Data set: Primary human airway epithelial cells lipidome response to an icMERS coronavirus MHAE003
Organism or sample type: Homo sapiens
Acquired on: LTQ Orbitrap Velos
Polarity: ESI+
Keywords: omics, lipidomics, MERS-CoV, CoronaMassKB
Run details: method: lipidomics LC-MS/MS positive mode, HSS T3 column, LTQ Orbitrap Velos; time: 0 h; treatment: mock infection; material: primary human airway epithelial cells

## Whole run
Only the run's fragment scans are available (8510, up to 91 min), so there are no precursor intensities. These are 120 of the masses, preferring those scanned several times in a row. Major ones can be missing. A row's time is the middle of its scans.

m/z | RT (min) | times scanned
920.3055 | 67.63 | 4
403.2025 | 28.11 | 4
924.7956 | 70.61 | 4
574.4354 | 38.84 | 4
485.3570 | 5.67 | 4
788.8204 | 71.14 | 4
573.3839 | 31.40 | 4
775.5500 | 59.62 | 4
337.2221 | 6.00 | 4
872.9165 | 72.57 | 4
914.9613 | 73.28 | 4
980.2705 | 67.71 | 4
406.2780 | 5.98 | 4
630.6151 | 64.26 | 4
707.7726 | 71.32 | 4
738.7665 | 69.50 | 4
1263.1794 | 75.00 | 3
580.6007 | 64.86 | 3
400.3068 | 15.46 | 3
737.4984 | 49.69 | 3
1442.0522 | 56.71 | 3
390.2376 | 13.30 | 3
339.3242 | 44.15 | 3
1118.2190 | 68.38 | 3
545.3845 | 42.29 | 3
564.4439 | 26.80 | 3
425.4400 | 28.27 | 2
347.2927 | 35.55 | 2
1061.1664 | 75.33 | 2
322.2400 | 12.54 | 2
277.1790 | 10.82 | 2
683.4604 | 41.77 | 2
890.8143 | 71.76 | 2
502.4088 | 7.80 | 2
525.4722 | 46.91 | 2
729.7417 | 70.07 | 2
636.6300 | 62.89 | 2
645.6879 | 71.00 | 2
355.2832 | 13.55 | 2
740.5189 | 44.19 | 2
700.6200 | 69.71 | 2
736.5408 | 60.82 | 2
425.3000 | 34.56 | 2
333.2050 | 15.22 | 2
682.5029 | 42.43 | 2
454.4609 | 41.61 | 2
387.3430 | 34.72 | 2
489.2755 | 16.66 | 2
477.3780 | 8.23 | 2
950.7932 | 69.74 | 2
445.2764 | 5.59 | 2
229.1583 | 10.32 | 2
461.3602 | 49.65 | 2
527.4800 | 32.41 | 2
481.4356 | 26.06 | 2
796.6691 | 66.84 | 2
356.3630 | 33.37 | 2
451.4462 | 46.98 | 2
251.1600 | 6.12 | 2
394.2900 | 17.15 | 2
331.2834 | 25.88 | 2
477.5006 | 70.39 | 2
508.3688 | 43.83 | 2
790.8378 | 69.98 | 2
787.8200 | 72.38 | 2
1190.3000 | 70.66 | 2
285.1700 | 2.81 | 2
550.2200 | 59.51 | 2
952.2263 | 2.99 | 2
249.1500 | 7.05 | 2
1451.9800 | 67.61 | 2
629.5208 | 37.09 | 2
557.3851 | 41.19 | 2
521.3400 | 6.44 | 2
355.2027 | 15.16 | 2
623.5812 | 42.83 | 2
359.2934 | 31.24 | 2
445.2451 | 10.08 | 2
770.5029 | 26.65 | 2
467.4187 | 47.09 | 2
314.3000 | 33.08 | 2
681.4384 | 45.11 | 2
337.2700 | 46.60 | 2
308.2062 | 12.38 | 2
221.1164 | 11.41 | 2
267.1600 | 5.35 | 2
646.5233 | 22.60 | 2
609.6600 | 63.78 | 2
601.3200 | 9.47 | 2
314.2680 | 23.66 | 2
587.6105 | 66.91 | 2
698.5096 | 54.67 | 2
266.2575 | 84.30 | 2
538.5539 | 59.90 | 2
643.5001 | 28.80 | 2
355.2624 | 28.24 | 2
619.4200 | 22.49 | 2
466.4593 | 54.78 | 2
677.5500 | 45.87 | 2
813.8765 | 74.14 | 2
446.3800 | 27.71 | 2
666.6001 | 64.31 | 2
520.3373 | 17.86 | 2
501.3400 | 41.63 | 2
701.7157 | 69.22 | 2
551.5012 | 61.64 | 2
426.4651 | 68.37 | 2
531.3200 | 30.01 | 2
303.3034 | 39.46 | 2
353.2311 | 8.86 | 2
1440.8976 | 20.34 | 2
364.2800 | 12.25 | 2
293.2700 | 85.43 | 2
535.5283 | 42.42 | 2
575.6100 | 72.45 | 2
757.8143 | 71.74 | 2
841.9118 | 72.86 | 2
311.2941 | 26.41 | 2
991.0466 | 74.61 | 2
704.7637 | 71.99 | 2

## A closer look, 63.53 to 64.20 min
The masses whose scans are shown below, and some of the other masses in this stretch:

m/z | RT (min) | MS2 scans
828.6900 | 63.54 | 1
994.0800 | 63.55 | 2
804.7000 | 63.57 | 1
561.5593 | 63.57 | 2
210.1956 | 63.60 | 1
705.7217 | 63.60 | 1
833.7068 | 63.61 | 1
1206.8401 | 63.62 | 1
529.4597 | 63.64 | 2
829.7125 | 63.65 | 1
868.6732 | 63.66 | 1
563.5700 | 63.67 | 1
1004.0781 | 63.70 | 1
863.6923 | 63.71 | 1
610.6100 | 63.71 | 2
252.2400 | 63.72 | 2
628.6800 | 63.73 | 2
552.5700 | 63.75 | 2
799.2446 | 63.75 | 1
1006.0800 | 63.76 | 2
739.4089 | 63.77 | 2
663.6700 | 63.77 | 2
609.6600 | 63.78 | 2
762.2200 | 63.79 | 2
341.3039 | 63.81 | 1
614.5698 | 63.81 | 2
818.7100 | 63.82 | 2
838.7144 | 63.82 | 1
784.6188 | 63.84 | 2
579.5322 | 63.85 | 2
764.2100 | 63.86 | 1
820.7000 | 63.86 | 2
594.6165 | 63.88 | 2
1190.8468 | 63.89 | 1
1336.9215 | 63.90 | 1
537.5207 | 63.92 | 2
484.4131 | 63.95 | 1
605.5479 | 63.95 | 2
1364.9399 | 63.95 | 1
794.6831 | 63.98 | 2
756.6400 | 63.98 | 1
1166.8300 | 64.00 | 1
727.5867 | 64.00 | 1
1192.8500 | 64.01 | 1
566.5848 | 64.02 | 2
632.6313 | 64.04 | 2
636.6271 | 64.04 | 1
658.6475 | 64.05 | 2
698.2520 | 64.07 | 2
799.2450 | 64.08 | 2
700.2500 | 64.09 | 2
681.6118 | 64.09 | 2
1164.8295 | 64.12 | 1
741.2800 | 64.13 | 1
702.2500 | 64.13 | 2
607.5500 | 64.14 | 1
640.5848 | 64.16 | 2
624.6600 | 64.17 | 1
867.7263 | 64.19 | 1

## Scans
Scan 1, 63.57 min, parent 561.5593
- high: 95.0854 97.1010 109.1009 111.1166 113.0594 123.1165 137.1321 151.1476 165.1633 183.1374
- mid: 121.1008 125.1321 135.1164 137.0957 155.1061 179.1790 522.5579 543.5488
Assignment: Tentative composition C38H73O2+. Estimated probability 0.78.
Peak assignments: 95.0854 C7H11+; 97.1010 C7H13+; 109.1009 C8H13+; 111.1166 C8H15+; 113.0594 C6H9O2+; 121.1008 C9H13+; 123.1165 C9H15+; 125.1321 C9H17+; 135.1164 C10H15+; 137.0957 C9H13O+; 137.1321 C10H17+; 151.1476 C11H19+; 155.1061 C9H15O2+; 165.1633 C12H21+; 179.1790 C13H23+; 183.1374 C11H19O2+; 543.5488 C38H71O+

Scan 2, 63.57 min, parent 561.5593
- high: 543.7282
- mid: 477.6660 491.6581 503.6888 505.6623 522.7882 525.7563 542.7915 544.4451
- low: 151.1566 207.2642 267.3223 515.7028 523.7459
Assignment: Tentative composition C38H73O2+. This scan alone may not settle the call.

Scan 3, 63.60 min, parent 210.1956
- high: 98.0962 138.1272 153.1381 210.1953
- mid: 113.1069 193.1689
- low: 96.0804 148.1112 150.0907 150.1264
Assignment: Ion C12H24N3+, likely [M+H]+ of C12H23N3; structure open. Estimated probability 0.85.
Peak assignments: 96.0804 C6H10N+; 98.0962 C6H12N+; 113.1069 C6H13N2+; 138.1272 C9H16N+; 150.1264 C10H16N+; 153.1381 C9H17N2+; 193.1689 C12H21N2+; 210.1953 precursor

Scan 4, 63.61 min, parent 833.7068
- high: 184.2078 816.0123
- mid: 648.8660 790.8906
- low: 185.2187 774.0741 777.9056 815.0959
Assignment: Tentative composition C47H98N2O7P+. This scan alone may not settle the call.

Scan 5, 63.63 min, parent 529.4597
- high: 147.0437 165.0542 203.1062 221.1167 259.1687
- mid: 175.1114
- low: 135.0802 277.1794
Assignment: [M+H]+ of C35H60O3; a weak lead is CCCCCCCCCCCCCCCCCCOC(=O)C=Cc1cc(C(C)(C)C)c(O)c(C(C)(C)C)c1 or something close to it. Estimated probability 0.70. Class: Fatty Acyls.
Peak assignments: 135.0802 C9H11O+; 147.0437 C9H7O2+; 165.0542 C9H9O3+; 175.1114 C12H15O+; 203.1062 C13H15O2+; 221.1167 C13H17O3+; 259.1687 C17H23O2+

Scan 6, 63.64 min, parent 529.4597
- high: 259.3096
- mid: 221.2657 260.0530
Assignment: Ion formula C35H61O3+; adduct and structure open. This scan alone may not settle the call. Much of the strong signal is not assigned to this ion.

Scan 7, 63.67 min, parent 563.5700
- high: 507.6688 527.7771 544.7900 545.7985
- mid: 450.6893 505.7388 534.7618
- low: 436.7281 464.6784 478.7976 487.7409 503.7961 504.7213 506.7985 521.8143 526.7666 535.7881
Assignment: Tentative composition C38H75O2+. This scan alone may not settle the call.

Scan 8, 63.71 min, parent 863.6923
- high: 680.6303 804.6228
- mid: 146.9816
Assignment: Ion C49H97N2NaO6P+, likely [M+Na]+ of C49H97N2O6P; structure open. Estimated probability 0.98. Class: Sphingolipids.
Peak assignments: 146.9816 C2H5NaO4P+; 804.6228 C46H88NNaO6P+

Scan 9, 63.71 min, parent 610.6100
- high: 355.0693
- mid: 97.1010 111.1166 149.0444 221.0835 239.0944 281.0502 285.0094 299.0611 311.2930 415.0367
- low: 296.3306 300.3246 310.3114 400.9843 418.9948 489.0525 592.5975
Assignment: Likely siloxane background ion. Estimated probability 0.95.

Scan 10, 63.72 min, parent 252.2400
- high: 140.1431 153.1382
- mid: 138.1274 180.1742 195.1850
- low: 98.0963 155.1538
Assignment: Ion C15H30N3+, likely [M+H]+ of C15H29N3; structure open. Estimated probability 0.98.
Peak assignments: 98.0963 C6H12N+; 138.1274 C9H16N+; 140.1431 C9H18N+; 153.1382 C9H17N2+; 180.1742 C12H22N+; 195.1850 C12H23N2+

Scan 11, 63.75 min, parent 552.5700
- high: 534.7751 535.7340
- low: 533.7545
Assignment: Tentative composition C36H74NO2+.

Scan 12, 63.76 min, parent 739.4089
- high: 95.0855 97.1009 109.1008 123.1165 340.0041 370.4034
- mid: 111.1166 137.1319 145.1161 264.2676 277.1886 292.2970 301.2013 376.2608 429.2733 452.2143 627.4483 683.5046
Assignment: Fragments with one fitting formula: 137.1319 C10H17+, 123.1165 C9H15+, 111.1166 C8H15+, 109.1008 C8H13+, 97.1009 C7H13+, 95.0855 C7H11+. Formula: undetermined. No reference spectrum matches.

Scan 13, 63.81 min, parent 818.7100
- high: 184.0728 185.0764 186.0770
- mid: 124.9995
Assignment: Tentative composition C46H97N3O6P+. This scan alone may not settle the call. Estimated probability 0.65.
Peak assignments: 124.9995 C2H6O4P+; 184.0728 C5H15NO4P+

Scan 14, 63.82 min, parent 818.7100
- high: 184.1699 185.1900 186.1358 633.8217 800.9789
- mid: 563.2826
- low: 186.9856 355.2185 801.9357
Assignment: Tentative composition C46H97N3O6P+. This scan alone may not settle the call. Estimated probability 0.69.
Peak assignments: 184.1699 C11H22NO+; 185.1900 C12H25O+

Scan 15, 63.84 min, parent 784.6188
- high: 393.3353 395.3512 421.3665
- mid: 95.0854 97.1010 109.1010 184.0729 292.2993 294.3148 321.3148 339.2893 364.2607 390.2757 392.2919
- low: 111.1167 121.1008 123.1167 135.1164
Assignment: Ion formula C45H87NO7P+; adduct and structure open. Estimated probability 1.00. Class: Glycerophospholipids.
Peak assignments: 95.0854 C7H11+; 97.1010 C7H13+; 109.1010 C8H13+; 121.1008 C9H13+; 123.1167 C9H15+; 184.0729 C5H15NO4P+; 292.2993 C20H38N+; 294.3148 C20H40N+; 321.3148 C22H41O+; 339.2893 C21H39O3+; 393.3353 C25H45O3+; 395.3512 C25H47O3+; 421.3665 C27H49O3+

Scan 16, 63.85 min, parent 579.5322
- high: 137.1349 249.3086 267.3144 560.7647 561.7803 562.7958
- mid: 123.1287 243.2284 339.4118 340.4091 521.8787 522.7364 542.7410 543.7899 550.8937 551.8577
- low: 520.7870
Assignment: Ion formula C37H71O4+; adduct and structure open. This scan alone may not settle the call.

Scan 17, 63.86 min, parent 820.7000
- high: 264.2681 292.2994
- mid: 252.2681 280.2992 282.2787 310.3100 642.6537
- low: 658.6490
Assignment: Ion C50H94NO7+, likely [M+H-H2O]+ of C50H95NO8; structure open. Estimated probability 0.97. Class: Sphingolipids.
Peak assignments: 252.2681 C17H34N+; 264.2681 C18H34N+; 280.2992 C19H38N+; 282.2787 C18H36NO+; 292.2994 C20H38N+; 310.3100 C20H40NO+; 642.6537 C44H84NO+

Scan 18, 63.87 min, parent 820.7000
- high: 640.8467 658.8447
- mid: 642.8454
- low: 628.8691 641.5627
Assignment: Ion formula C50H94NO7+; adduct and structure open. This scan alone may not settle the call. Much of the strong signal is not assigned to this ion.

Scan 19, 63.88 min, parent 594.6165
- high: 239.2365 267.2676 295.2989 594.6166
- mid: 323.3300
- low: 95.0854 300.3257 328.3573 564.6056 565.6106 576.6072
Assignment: Tentative composition C39H80NO2+. This ion alone may not settle the call. Estimated probability 0.57.
Peak assignments: 239.2365 C16H31O+; 267.2676 C18H35O+; 295.2989 C20H39O+; 323.3300 C22H43O+; 564.6056 C38H78NO+; 576.6072 C39H78NO+; 594.6166 precursor

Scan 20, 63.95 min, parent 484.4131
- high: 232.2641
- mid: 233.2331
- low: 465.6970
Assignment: Tentative composition C32H54NO2+. This scan alone may not settle the call.

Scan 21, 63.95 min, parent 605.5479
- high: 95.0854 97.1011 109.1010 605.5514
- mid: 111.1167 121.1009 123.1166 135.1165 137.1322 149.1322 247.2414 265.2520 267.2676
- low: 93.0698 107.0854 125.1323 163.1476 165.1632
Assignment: Ion C39H73O4+, likely [M+H-H2O]+ of C39H74O5; structure open. Estimated probability 0.94. Class: Glycerolipids.
Peak assignments: 93.0698 C7H9+; 95.0854 C7H11+; 97.1011 C7H13+; 107.0854 C8H11+; 109.1010 C8H13+; 111.1167 C8H15+; 121.1009 C9H13+; 123.1166 C9H15+; 125.1323 C9H17+; 135.1165 C10H15+; 137.1322 C10H17+; 149.1322 C11H17+; 163.1476 C12H19+; 165.1632 C12H21+; 247.2414 C18H31+; 265.2520 C18H33O+; 267.2676 C18H35O+; 605.5514 precursor

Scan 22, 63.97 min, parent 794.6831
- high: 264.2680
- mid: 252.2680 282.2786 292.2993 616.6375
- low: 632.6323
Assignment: Ion C48H92NO7+, likely [M+H-H2O]+ of C48H93NO8; structure open. Estimated probability 0.98. Class: Sphingolipids.
Peak assignments: 252.2680 C17H34N+; 264.2680 C18H34N+; 282.2786 C18H36NO+; 292.2993 C20H38N+; 616.6375 C42H82NO+

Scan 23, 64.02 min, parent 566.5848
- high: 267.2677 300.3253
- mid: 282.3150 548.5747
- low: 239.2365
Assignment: Ion C37H76NO2+, likely [M+H]+ of C37H75NO2; structure open. Estimated probability 0.91.
Peak assignments: 267.2677 C18H35O+; 282.3150 C19H40N+; 300.3253 C19H42NO+; 548.5747 C37H74NO+

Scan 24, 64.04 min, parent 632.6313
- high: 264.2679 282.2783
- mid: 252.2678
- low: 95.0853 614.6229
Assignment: Level 3: Cer 18:1;O2/24:0 | C42H83NO3 | [M+H-H2O]+. Double-bond positions are not determined.
Peak assignments: 252.2678 C17H34N+; 264.2679 C18H34N+; 282.2783 C18H36NO+; 614.6229 C42H80NO+

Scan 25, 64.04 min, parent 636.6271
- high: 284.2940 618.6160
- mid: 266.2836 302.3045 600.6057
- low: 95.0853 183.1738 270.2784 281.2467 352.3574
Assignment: A weak lead: Cer 41:1;O2, C41H81NO3, [M+H]+. Estimated probability 0.55.
Peak assignments: 183.1738 C12H23O+; 266.2836 C18H36N+; 281.2467 C18H33O2+; 284.2940 C18H38NO+; 302.3045 C18H40NO2+; 600.6057 C41H78NO+; 618.6160 C41H80NO2+

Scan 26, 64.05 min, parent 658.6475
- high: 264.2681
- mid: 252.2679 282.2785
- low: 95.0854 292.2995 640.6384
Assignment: ceramide; Cer 18:1;O2/26:1; C44H85NO3; [M+H-H2O]+. Double-bond positions are not determined.
Peak assignments: 252.2679 C17H34N+; 264.2681 C18H34N+; 282.2785 C18H36NO+; 292.2995 C20H38N+; 640.6384 C44H82NO+

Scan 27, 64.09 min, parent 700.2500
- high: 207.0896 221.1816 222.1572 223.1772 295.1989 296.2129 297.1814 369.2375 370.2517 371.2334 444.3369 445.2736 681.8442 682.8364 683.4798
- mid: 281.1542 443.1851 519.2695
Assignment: Likely siloxane background ion. This scan alone may not settle the call. Estimated probability 0.93.

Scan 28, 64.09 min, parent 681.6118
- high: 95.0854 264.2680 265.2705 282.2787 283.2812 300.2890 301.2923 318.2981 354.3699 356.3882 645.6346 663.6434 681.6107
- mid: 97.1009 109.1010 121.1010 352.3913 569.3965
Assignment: Ion formula C41H81N2O5+; adduct and structure open. This ion alone may not settle the call. Estimated probability 0.95.
Peak assignments: 95.0854 C7H11+; 97.1009 C7H13+; 109.1010 C8H13+; 121.1010 C9H13+; 264.2680 C18H34N+; 282.2787 C18H36NO+; 300.2890 C18H38NO2+; 318.2981 C18H40NO3+; 352.3913 C24H50N+; 354.3699 C23H48NO+; 356.3882 C23H50NO+; 681.6107 precursor

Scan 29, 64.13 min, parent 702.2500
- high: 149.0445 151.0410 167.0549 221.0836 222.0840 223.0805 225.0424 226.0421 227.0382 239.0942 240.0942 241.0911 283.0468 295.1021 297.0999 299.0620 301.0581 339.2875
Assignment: Formula: undetermined. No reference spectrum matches.

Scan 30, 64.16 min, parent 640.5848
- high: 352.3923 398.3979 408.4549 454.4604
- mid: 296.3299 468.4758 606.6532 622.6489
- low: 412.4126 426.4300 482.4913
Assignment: Ion formula C39H78NO5+; adduct and structure open. Estimated probability 0.99.
Peak assignments: 296.3299 C20H42N+; 352.3923 C24H50N+; 398.3979 C25H52NO2+; 408.4549 C28H58N+; 454.4604 C29H60NO2+; 468.4758 C30H62NO2+

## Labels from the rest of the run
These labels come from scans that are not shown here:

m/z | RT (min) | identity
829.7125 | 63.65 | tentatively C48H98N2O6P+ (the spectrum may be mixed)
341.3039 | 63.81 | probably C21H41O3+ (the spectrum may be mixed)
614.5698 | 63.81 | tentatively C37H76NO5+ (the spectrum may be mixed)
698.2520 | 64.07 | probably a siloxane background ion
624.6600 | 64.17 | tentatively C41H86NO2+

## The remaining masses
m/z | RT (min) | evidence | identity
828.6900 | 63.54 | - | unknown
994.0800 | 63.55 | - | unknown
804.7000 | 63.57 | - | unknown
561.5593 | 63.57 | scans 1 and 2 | tentatively C38H73O2+
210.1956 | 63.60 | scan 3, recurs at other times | probably C12H23N3 [M+H]+ (perhaps background, or a peak's tail)
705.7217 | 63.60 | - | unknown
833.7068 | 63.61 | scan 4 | tentatively C47H98N2O7P+
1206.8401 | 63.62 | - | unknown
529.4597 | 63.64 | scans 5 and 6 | tentatively CCCCCCCCCCCCCCCCCCOC(=O)C=Cc1cc(C(C)(C)C)c(O)c(C(C)(C)C)c1 or an isomer, C35H60O3 [M+H]+, usually a lab contaminant
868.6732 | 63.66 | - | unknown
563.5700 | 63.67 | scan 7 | tentatively C38H75O2+
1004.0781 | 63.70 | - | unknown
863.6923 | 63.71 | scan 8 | probably C49H97N2O6P [M+Na]+
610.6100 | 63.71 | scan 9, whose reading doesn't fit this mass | unknown
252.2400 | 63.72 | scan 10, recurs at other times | probably C15H29N3 [M+H]+ (perhaps background, or a peak's tail)
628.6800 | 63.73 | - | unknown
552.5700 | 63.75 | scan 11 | tentatively C36H74NO2+
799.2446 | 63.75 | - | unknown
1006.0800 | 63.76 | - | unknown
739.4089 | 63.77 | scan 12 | unknown
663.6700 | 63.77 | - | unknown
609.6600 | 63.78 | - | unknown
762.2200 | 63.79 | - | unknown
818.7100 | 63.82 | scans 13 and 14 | tentatively C46H97N3O6P+
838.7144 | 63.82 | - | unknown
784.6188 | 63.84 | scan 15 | C45H87NO7P+
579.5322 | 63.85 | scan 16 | probably C37H71O4+
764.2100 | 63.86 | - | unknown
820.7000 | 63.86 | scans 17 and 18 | probably C50H95NO8 [M+H-H2O]+
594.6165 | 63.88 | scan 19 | tentatively C39H80NO2+
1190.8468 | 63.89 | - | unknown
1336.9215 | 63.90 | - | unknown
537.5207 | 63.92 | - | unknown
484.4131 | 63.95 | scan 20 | tentatively C32H54NO2+
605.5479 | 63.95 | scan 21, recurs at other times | probably C39H74O5 [M+H-H2O]+ (perhaps background, or a peak's tail)
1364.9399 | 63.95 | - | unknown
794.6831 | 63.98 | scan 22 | probably C48H93NO8 [M+H-H2O]+
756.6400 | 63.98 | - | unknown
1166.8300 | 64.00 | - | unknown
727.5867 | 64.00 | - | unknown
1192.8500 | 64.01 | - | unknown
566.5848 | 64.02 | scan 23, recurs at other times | probably C37H75NO2 [M+H]+ (perhaps background, or a peak's tail)
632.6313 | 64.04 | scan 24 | Cer 18:1;O2/24:0, C42H83NO3 [M+H-H2O]+
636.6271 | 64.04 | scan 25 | tentatively Cer 41:1;O2, C41H81NO3 [M+H]+
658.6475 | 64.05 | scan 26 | Cer 18:1;O2/26:1, C44H85NO3 [M+H-H2O]+
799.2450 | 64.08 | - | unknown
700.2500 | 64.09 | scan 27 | probably a siloxane background ion
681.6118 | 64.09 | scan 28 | probably C41H81N2O5+
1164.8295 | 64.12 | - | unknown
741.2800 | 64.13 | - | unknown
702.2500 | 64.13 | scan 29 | unknown
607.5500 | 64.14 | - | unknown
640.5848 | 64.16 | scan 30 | C39H78NO5+
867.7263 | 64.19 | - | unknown